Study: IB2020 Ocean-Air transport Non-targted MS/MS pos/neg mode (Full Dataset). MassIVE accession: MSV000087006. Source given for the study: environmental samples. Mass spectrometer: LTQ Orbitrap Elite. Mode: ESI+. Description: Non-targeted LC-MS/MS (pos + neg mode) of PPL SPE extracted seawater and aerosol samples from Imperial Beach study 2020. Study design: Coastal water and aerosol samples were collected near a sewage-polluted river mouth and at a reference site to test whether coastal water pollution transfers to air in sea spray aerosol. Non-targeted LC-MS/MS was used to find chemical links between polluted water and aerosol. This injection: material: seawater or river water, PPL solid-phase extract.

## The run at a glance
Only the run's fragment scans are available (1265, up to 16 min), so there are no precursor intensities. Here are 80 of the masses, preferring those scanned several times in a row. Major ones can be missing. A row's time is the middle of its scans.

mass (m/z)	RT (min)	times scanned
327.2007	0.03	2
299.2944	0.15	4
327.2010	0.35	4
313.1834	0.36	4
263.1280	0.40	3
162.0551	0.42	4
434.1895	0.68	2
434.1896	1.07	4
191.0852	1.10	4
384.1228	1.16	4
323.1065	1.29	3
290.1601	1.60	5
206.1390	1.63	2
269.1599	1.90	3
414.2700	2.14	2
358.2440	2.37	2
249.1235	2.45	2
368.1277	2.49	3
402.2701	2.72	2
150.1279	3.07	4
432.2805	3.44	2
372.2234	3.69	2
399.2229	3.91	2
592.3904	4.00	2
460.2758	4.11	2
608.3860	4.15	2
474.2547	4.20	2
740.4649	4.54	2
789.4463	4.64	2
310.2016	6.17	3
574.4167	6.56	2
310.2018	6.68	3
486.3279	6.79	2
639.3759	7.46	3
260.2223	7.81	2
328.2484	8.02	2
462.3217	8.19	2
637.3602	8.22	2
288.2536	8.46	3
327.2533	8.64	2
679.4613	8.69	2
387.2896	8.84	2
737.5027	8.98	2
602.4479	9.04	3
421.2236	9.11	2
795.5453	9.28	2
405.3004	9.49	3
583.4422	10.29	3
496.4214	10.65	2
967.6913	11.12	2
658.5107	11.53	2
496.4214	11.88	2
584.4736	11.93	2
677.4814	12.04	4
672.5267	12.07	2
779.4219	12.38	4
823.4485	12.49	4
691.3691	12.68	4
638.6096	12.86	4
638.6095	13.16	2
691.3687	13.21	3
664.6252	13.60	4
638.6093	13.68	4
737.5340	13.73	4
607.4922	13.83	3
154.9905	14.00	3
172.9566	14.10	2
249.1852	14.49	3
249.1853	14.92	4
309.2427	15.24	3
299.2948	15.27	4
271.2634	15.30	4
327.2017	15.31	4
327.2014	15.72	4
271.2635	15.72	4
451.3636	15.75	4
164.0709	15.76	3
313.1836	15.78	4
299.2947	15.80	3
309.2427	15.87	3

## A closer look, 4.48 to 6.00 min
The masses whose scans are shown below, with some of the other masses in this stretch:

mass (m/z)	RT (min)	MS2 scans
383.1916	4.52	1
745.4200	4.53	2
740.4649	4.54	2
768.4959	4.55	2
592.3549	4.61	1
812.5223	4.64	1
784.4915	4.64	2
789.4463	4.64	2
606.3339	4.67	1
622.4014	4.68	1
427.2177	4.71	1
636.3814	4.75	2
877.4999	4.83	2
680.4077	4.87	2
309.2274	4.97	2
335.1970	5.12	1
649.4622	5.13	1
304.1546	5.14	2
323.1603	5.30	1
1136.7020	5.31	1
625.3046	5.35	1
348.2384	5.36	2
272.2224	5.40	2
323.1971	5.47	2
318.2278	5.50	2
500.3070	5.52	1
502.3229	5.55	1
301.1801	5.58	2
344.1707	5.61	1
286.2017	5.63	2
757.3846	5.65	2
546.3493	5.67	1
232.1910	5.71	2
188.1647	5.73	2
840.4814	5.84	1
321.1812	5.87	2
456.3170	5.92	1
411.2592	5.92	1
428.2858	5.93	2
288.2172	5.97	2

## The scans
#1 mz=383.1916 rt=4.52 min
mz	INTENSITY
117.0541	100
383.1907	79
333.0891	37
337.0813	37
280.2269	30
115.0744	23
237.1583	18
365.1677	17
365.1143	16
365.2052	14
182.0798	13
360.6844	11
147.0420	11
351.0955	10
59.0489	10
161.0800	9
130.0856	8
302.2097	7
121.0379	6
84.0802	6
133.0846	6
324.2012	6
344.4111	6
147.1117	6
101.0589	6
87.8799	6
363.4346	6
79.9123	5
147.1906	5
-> Best ion formula, uncertain: C16H31O10+.

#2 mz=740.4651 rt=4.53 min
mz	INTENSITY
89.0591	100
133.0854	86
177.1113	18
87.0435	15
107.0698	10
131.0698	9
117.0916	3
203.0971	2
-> [M+NH4]+ of C32H66O17, probably HO-PEG16-OH, OCCOCCOCCOCCOCCOCCOCCOCCOCCOCCOCCOCCOCCOCCOCCOCCO. (p = 0.83). Class: Organooxygen compounds.
Peaks: 177.1113: C8H17O4+ from *CCOCCOCCOCCO; 133.0854: C6H13O3+ from *CCOCCOCCO; 131.0698: C6H11O3+; 107.0698: C4H11O3+ from *OCCOCCO; 89.0591: C4H9O2+ from *CCOCCO; 87.0435: C4H7O2+
Chance of each structure for C32H66O17 [M+NH4]+: HO-PEG16-OH, OCCOCCOCCOCCOCCOCCOCCOCCOCCOCCOCCOCCOCCOCCOCCOCCO (0.83); not listed (0.17)

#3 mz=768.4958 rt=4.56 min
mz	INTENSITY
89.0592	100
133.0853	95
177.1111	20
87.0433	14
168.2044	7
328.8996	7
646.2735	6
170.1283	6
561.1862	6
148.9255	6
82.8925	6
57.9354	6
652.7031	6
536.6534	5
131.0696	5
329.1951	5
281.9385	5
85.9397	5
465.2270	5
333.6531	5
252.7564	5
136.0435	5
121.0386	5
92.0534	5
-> C34H74NO17+; most likely C34H70O17 as [M+NH4]+. No structure assigned. (p = 0.86). Class: Organooxygen compounds. A better scan would help confirm this.
Peaks: 329.1951: C17H29O6+; 177.1111: C8H17O4+; 133.0853: C6H13O3+; 131.0696: C6H11O3+; 89.0592: C4H9O2+; 87.0433: C4H7O2+

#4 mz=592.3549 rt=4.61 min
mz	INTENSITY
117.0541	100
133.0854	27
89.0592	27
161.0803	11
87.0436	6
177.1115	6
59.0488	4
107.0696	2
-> [M+NH4]+ of C25H50O14, probably COC(=O)COCCOCCOCCOCCOCCOCCOCCOCCOCCOCCOCCO. (p = 0.74). Class: Carboxylic acids and derivatives.
Peaks: 177.1115: C8H17O4+ from *CCOCCOCCOCCO; 161.0803: C7H13O4+; 133.0854: C6H13O3+ from *CCOCCOCCO; 117.0541: C5H9O3+; 89.0592: C4H9O2+ from *CCOCCO; 87.0436: C4H7O2+; 59.0488: C3H7O+
Chance of each structure for C25H50O14 [M+NH4]+: COC(=O)COCCOCCOCCOCCOCCOCCOCCOCCOCCOCCOCCO (0.74); not listed (0.26)

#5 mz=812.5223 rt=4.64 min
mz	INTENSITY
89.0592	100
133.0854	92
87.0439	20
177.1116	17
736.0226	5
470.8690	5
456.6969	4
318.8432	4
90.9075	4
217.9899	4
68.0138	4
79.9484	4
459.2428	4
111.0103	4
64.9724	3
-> C36H78NO18+; most likely C36H74O18 as [M+NH4]+. No structure assigned. (p = 0.87). Class: Organooxygen compounds.
Peaks: 177.1116: C8H17O4+; 133.0854: C6H13O3+; 89.0592: C4H9O2+; 87.0439: C4H7O2+

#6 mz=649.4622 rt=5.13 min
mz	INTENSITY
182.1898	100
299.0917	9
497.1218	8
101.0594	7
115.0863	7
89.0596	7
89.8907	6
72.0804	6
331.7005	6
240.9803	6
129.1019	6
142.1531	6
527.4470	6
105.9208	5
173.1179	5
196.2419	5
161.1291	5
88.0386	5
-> By mass alone: 129.1019 C6H13N2O+, 115.0863 C5H11N2O+, 101.0594 C5H9O2+, 89.0596 C4H9O2+, 72.0804 C4H10N+. Formula: undetermined. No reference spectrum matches.

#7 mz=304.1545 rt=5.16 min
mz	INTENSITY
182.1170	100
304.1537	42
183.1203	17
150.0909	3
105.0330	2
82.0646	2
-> [M+H]+ of C17H21NO4, probably Cocaine, COC(=O)C1C(OC(=O)c2ccccc2)CC2CCC1N2C. (p = 0.88).
Peaks: 304.1537: C17H22NO4+ precursor; 182.1170: C10H16NO2+ from *C1CC2CCC(C1C(=O)OC)N2C
Chance of each structure for C17H21NO4 [M+H]+: Cocaine, COC(=O)C1C(OC(=O)c2ccccc2)CC2CCC1N2C (0.88); not listed (0.12)

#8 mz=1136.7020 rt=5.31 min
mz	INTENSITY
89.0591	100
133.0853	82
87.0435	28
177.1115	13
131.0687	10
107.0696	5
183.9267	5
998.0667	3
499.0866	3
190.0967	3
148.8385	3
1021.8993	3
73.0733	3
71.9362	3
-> [M+NH4]+ of C50H102O26; best candidate, uncertain: OCCOCCOCCOCCOCCOCCOCCOCCOCCOCCOCCOCCOCCOCCOCCOCCOCCOCCOCCOCCOCCOCCOCCOCCOCCO. (p = 0.66).
Peaks: 177.1115: C8H17O4+; 133.0853: C6H13O3+; 107.0696: C4H11O3+; 89.0591: C4H9O2+; 87.0435: C4H7O2+
Chance of each structure for C50H102O26 [M+NH4]+: OCCOCCOCCOCCOCCOCCOCCOCCOCCOCCOCCOCCOCCOCCOCCOCCOCCOCCOCCOCCOCCOCCOCCOCCOCCO (0.66); not listed (0.34)

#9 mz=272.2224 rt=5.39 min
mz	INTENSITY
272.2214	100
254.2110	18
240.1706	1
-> The ion is C15H30NO3+. (p = 1.00).
Peaks: 272.2214: C15H30NO3+ precursor; 254.2110: C15H28NO2+ (loss of H2O)

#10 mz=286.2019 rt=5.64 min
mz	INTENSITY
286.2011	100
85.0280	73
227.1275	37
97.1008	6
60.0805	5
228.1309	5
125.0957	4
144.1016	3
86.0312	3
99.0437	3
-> The ion is C15H28NO4+. (p = 1.00). Class: Fatty Acyls.
Peaks: 286.2011: C15H28NO4+ precursor; 227.1275: C12H19O4+ (loss of C3H9N); 144.1016: C7H14NO2+; 125.0957: C8H13O+; 97.1008: C7H13+; 85.0280: C4H5O2+; 60.0805: C3H10N+

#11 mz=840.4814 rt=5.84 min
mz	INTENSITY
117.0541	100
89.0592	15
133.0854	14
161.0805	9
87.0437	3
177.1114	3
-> By mass alone: 161.0805 C7H13O4+, 133.0854 C6H13O3+, 117.0541 C5H9O3+, 89.0592 C4H9O2+. Formula: undetermined. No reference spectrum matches.

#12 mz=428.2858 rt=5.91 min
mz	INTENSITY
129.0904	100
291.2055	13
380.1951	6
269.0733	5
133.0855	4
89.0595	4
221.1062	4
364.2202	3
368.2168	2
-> C19H42NO9+; most likely C19H38O9 as [M+NH4]+. No structure assigned. (p = 0.98).
Peaks: 133.0855: C6H13O3+; 129.0904: C7H13O2+; 89.0595: C4H9O2+
Chance of each structure for C19H38O9 [M+NH4]+: CCCCC(=O)OCCOCCOCCOCCOCCOCCOCCO (0.13); not listed (0.87)

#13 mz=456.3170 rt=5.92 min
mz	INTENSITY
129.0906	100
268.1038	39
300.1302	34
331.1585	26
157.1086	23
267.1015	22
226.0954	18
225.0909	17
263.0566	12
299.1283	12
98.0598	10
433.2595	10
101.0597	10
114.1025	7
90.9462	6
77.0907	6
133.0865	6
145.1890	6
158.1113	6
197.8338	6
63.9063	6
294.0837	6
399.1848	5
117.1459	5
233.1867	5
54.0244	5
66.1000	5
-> The ion is C21H46NO9+. A better scan would help confirm this.

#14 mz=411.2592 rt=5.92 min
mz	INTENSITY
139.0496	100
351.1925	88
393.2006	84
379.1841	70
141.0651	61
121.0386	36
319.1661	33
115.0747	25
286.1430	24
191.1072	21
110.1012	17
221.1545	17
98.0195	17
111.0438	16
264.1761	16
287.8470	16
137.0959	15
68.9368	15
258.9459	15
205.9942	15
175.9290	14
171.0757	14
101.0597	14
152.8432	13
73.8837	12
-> By mass alone: 171.0757 C7H11N2O3+, 141.0651 C6H9N2O2+, 139.0496 C6H7N2O2+, 137.0959 C9H13O+, 115.0747 C6H11O2+, 111.0438 C6H7O2+, 101.0597 C5H9O2+. Formula: undetermined. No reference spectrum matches.

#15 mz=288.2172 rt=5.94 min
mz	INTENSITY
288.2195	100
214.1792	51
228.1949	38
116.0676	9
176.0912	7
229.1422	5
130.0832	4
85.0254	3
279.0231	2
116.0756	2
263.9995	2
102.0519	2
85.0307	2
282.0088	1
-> Losses from the precursor: C2H4O2 to 228.1949. Ranked ion formulas (unconfirmed): C15H30NO4+, score 0.44. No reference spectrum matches.

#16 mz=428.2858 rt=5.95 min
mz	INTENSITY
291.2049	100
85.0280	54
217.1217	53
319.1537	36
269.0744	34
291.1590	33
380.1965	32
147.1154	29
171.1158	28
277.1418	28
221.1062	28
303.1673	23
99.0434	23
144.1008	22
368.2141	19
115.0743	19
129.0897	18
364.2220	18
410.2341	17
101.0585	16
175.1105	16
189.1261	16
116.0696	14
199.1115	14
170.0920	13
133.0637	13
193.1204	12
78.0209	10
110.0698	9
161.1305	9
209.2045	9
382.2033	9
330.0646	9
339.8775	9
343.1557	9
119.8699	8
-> The ion is C19H42NO9+. A better scan would help confirm this.

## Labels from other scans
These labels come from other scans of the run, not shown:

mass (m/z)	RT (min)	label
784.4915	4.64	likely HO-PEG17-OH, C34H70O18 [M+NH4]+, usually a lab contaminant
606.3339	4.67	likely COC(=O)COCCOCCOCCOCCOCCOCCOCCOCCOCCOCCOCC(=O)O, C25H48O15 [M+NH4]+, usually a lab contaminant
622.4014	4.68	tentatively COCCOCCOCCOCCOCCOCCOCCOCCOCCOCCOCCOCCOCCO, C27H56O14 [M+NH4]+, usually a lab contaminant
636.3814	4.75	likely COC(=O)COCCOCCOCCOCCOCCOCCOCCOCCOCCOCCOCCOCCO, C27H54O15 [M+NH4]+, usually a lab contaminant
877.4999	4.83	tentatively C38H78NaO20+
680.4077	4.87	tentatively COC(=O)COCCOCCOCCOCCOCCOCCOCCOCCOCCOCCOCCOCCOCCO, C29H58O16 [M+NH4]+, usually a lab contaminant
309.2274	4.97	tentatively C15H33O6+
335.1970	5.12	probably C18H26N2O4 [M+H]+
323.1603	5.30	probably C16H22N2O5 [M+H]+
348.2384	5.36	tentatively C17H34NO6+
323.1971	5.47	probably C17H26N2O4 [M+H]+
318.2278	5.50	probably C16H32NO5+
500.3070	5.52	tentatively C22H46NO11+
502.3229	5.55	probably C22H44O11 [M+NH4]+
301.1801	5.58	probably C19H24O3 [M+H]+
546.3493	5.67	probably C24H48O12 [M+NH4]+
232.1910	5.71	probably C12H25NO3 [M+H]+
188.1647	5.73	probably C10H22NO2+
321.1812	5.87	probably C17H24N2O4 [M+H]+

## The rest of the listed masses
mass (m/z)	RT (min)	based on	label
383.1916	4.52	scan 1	tentatively C16H31O10+
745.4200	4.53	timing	probably [M+Na]+ of the molecule that gives 740.4649 (likely HO-PEG16-OH), usually a lab contaminant
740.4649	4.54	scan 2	likely HO-PEG16-OH, C32H66O17 [M+NH4]+, usually a lab contaminant
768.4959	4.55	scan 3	probably C34H70O17 [M+NH4]+, in a PEG-type series, so probably a contaminant
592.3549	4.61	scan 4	likely COC(=O)COCCOCCOCCOCCOCCOCCOCCOCCOCCOCCOCCO, C25H50O14 [M+NH4]+, usually a lab contaminant
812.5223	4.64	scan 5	probably C36H74O18 [M+NH4]+, in a PEG-type series, so probably a contaminant
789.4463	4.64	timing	probably [M+Na]+ of the molecule that gives 784.4915 (likely HO-PEG17-OH), usually a lab contaminant
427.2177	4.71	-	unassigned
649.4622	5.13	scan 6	unassigned
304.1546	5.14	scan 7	likely Cocaine, C17H21NO4 [M+H]+
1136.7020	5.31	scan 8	tentatively OCCOCCOCCOCCOCCOCCOCCOCCOCCOCCOCCOCCOCCOCCOCCOCCOCCOCCOCCOCCOCCOCCOCCOCCOCCO, C50H102O26 [M+NH4]+, usually a lab contaminant
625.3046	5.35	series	probably an ethoxylated polymer, one of a series with steps of C2H4O
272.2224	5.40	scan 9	C15H30NO3+
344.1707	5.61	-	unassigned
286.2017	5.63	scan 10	C15H28NO4+
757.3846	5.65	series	probably an ethoxylated polymer, one of a series with steps of C2H4O
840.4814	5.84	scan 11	unassigned
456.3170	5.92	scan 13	probably C21H46NO9+
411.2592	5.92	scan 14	unassigned
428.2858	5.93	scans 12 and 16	probably C19H38O9 [M+NH4]+
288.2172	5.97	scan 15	unassigned

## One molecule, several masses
- At 4.54 min, 2 masses probably come from one molecule, likely HO-PEG16-OH (C32H66O17), usually a lab contaminant: 740.4649 [M+NH4]+ and 745.4200 [M+Na]+.
- At 4.64 min, 2 masses probably come from one molecule, likely HO-PEG17-OH (C34H70O18), usually a lab contaminant: 784.4915 [M+NH4]+ and 789.4463 [M+Na]+.